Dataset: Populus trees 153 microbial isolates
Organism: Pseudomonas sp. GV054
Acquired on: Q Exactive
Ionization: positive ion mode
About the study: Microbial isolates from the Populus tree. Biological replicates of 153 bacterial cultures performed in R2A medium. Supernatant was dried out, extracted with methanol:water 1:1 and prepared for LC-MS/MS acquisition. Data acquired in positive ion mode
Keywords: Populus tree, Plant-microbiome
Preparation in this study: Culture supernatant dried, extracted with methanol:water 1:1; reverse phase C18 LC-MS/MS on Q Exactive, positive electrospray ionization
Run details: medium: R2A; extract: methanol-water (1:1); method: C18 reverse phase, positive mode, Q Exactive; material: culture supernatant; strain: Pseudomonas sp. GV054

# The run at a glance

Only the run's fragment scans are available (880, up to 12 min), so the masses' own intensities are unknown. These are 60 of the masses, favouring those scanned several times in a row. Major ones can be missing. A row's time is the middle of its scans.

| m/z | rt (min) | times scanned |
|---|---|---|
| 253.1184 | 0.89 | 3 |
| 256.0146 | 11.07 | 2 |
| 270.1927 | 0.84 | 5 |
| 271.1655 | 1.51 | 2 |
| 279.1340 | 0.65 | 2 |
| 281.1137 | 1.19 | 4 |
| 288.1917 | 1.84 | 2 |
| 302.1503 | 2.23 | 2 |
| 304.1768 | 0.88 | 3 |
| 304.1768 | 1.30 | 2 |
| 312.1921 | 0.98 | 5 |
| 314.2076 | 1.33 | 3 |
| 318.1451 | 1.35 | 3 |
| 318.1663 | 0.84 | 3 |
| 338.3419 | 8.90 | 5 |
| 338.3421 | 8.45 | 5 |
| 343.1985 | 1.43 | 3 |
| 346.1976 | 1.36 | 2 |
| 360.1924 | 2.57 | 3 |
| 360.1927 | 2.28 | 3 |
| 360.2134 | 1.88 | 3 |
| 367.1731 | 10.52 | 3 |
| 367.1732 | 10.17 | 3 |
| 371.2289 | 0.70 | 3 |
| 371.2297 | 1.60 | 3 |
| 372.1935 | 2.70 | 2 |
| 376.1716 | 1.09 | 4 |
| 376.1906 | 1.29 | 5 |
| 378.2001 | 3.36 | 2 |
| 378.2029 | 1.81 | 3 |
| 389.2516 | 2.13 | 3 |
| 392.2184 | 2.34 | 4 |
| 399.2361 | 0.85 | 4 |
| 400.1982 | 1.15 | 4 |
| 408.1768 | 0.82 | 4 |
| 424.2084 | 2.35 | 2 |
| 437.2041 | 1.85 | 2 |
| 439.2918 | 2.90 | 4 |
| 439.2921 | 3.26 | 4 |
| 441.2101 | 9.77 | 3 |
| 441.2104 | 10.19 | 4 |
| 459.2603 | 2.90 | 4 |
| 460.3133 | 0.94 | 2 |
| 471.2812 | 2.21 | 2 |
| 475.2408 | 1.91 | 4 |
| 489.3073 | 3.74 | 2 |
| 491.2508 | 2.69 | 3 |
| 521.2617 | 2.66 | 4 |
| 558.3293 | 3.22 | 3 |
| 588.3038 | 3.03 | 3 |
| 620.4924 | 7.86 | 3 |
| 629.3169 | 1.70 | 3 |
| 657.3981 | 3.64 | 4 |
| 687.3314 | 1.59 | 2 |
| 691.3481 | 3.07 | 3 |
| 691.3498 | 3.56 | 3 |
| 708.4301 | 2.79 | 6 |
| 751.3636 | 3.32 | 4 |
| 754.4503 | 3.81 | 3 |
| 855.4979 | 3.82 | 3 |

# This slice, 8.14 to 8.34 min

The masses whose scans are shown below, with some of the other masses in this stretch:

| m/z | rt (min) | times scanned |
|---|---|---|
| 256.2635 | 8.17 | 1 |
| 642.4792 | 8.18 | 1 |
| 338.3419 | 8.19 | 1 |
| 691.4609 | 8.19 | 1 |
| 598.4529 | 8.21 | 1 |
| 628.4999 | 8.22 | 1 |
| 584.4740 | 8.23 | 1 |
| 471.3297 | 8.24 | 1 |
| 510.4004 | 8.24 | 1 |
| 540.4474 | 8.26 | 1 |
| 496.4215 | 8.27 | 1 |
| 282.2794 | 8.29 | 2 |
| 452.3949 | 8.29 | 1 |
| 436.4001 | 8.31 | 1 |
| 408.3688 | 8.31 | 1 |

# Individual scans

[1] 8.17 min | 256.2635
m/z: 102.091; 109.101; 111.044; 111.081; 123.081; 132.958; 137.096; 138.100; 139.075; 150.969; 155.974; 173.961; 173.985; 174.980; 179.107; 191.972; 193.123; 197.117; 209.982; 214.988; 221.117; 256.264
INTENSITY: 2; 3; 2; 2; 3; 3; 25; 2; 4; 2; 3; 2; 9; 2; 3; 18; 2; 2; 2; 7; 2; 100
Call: Tentative composition C16H34NO+. May be an in-source fragment.

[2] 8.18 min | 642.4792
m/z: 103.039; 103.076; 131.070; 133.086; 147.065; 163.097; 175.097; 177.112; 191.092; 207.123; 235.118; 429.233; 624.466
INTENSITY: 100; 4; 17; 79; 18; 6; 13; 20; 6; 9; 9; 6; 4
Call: C32H68NO11+; most likely C32H64O11 as [M+NH4]+. No structure assigned. Likely class: Carboxylic acids and derivatives.
Chance of each structure for C32H64O11 [M+NH4]+: CCCCCCCCCCCCCCOCCOCCOCCOCCOCCOCCOCCOCCOCC(=O)O 0.07; CCCCCCCCCCOCCOCCOCCOCCOCCOCCOCCOCCOCC(=O)OC(C)(C)C 0.05; something else 0.88
Annotated peaks: 429.233: C18H37O11+; 235.118: C10H19O6+; 207.123: C9H19O5+; 191.092: C8H15O5+; 177.112: C8H17O4+; 175.097: C8H15O4+; 163.097: C7H15O4+; 147.065: C6H11O4+; 133.086: C6H13O3+; 131.070: C6H11O3+; 103.076: C5H11O2+; 103.039: C4H7O3+

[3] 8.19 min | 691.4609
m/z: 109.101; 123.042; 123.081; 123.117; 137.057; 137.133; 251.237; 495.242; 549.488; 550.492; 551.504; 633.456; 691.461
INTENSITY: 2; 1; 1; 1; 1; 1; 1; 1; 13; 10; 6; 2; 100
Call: C34H68NaO12+; most likely C34H68O12 as [M+Na]+. No structure assigned. Another ion of the same compound would help confirm this.
Annotated peaks: 691.461: C34H68NaO12+ precursor; 495.242: C20H40NaO12+; 251.237: C17H31O+; 137.133: C10H17+; 137.057: C6H10NaO2+; 123.117: C9H15+; 123.081: C8H11O+; 123.042: C5H8NaO2+; 109.101: C8H13+

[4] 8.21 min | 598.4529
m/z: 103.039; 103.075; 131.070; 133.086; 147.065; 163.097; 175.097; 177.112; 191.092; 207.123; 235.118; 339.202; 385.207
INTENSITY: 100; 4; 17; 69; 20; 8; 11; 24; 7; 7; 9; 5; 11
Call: C30H64NO10+; most likely C30H60O10 as [M+NH4]+. No structure assigned.
Chance of each structure for C30H60O10 [M+NH4]+: CCCCCCCCCCCCCCOCCOCCOCCOCCOCCOCCOCCOCC(=O)O 0.13; CCCCCCCCCCCCCCOC(=O)COCCOCCOCCOCCOCCOCCOCCO (in silico) 0.06; CCCCCCCCCCOCCOCCOCCOCCOCCOCCOCCOCC(=O)OC(C)(C)C 0.05; something else 0.76
Annotated peaks: 385.207: C16H33O10+; 339.202: C15H31O8+; 235.118: C10H19O6+; 207.123: C9H19O5+; 191.092: C8H15O5+; 177.112: C8H17O4+; 175.097: C8H15O4+; 163.097: C7H15O4+; 147.065: C6H11O4+; 133.086: C6H13O3+; 131.070: C6H11O3+; 103.075: C5H11O2+; 103.039: C4H7O3+

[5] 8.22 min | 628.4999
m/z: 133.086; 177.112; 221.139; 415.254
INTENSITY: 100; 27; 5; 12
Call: [M+NH4]+ of C32H66O10; a weak lead is CCCCCCCCCCCCCCOCCOCCOCCOCCOCCOCCOCCOCCOCCO or something close to it. Likely class: Organooxygen compounds.
Annotated peaks: 415.254: C18H39O10+; 221.139: C10H21O5+; 177.112: C8H17O4+; 133.086: C6H13O3+

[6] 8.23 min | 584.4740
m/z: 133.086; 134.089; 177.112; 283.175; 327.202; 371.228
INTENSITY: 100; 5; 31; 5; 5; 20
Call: Tentative composition C30H66NO9+. Likely class: Organooxygen compounds.
Chance of each structure for C30H62O9 [M+NH4]+: CCCCCCCCCCCCCCOCCOCCOCCOCCOCCOCCOCCOCCO 0.47; something else 0.53
Annotated peaks: 371.228: C16H35O9+; 327.202: C14H31O8+; 283.175: C12H27O7+; 177.112: C8H17O4+; 133.086: C6H13O3+

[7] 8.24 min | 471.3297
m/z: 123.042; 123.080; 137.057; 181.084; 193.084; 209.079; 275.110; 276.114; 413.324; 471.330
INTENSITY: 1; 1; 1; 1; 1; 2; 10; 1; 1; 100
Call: C24H48NaO7+; most likely C24H48O7 as [M+Na]+. No structure assigned. Likely class: Carboxylic acids and derivatives.
Chance of each structure for C24H48O7 [M+Na]+: CCCCCCCCCCCCCCOCCOCCOCCOCCOCC(=O)O 0.41; something else 0.59
Annotated peaks: 471.330: C24H48NaO7+ precursor; 413.324: C22H46NaO5+ (C2H2O2 lost); 275.110: C10H20NaO7+; 181.084: C8H14NaO3+; 137.057: C6H10NaO2+; 123.080: C8H11O+; 123.042: C5H8NaO2+

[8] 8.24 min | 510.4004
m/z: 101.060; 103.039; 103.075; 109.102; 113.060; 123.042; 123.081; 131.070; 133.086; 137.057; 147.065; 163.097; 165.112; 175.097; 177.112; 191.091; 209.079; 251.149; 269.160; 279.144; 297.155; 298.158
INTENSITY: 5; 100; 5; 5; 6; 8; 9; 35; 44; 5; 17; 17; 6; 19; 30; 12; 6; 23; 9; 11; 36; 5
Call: C26H56NO8+; most likely C26H52O8 as [M+NH4]+. No structure assigned. Likely class: Carboxylic acids and derivatives.
Chance of each structure for C26H52O8 [M+NH4]+: CCCCCCCCCCCCCCOCCOCCOCCOCCOCCOCC(=O)O 0.22; something else 0.78
Annotated peaks: 297.155: C12H25O8+; 279.144: C12H23O7+; 269.160: C11H25O7+; 251.149: C11H23O6+; 191.091: C8H15O5+; 177.112: C8H17O4+; 175.097: C8H15O4+; 165.112: C7H17O4+; 163.097: C7H15O4+; 147.065: C6H11O4+; 133.086: C6H13O3+; 131.070: C6H11O3+; 123.081: C8H11O+; 113.060: C6H9O2+; 109.102: C8H13+; 103.075: C5H11O2+; 103.039: C4H7O3+; 101.060: C5H9O2+

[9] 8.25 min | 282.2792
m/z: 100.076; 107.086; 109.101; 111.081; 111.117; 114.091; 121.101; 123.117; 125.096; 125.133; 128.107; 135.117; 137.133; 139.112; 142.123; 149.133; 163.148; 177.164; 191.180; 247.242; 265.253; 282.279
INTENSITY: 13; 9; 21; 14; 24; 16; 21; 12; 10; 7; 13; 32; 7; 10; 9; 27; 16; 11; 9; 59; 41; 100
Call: A weak lead: FA 18:1 amide, C18H35NO, [M+H]+.
Annotated peaks: 282.279: C18H36NO+ precursor; 265.253: C18H33O+ (NH3 lost); 247.242: C18H31+ (H2O + NH3 lost); 149.133: C11H17+; 142.123: C8H16NO+; 139.112: C9H15O+; 137.133: C10H17+; 135.117: C10H15+; 128.107: C7H14NO+; 125.133: C9H17+; 125.096: C8H13O+; 123.117: C9H15+; 121.101: C9H13+; 114.091: C6H12NO+; 111.117: C8H15+; 111.081: C7H11O+; 109.101: C8H13+; 107.086: C8H11+; 100.076: C5H10NO+

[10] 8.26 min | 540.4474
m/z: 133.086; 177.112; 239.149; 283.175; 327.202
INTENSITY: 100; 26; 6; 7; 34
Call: [M+NH4]+ of C28H58O8; a weak lead is CCCCCCCCCCCCCCOCCOCCOCCOCCOCCOCCOCCO or something close to it. Likely class: Organooxygen compounds.
Annotated peaks: 327.202: C14H31O8+; 283.175: C12H27O7+; 239.149: C10H23O6+

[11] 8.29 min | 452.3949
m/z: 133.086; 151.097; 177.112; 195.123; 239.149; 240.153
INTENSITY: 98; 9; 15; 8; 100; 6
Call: C24H54NO6+; most likely C24H50O6 as [M+NH4]+. No structure assigned. Likely class: Organooxygen compounds.
Annotated peaks: 239.149: C10H23O6+; 195.123: C8H19O5+; 151.097: C6H15O4+

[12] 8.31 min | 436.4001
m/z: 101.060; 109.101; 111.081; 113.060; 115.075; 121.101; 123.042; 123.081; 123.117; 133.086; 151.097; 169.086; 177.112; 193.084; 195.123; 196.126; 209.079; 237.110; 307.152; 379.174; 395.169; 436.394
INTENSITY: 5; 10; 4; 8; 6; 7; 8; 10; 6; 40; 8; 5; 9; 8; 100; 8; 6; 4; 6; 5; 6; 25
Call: [M+NH4]+ of C24H50O5; a weak lead is 2-[2-[2-(2-hexadecoxyethoxy)ethoxy]ethoxy]ethanol, CCCCCCCCCCCCCCCCOCCOCCOCCOCCO or something close to it. Likely class: Organooxygen compounds.
Annotated peaks: 195.123: C8H19O5+; 151.097: C6H15O4+; 123.117: C9H15+; 123.081: C8H11O+; 121.101: C9H13+; 115.075: C6H11O2+; 113.060: C6H9O2+; 111.081: C7H11O+; 109.101: C8H13+; 101.060: C5H9O2+

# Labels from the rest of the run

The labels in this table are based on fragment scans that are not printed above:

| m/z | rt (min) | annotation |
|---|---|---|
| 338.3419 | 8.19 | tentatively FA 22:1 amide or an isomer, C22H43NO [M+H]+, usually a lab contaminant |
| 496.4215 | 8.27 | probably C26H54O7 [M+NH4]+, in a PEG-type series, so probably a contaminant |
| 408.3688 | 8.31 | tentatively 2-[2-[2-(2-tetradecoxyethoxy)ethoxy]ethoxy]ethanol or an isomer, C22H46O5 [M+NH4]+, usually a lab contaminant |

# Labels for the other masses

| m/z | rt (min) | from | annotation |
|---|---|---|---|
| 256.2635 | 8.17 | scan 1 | tentatively C16H34NO+ |
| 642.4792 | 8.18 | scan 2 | probably C32H64O11 [M+NH4]+ |
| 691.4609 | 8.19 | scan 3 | probably C34H68O12 [M+Na]+ |
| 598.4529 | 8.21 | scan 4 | probably C30H60O10 [M+NH4]+ |
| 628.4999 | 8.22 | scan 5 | tentatively CCCCCCCCCCCCCCOCCOCCOCCOCCOCCOCCOCCOCCOCCO or an isomer, C32H66O10 [M+NH4]+, usually a lab contaminant |
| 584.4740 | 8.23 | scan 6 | tentatively C30H66NO9+, in a PEG-type series, so probably a contaminant |
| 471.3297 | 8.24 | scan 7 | probably C24H48O7 [M+Na]+ |
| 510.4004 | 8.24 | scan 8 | probably C26H52O8 [M+NH4]+ |
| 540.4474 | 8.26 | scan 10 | tentatively CCCCCCCCCCCCCCOCCOCCOCCOCCOCCOCCOCCO or an isomer, C28H58O8 [M+NH4]+, usually a lab contaminant |
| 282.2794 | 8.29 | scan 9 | tentatively FA 18:1 amide, C18H35NO [M+H]+, usually a lab contaminant |
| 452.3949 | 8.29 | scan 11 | probably C24H50O6 [M+NH4]+, in a PEG-type series, so probably a contaminant |
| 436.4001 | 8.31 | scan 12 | tentatively 2-[2-[2-(2-hexadecoxyethoxy)ethoxy]ethoxy]ethanol or an isomer, C24H50O5 [M+NH4]+, usually a lab contaminant |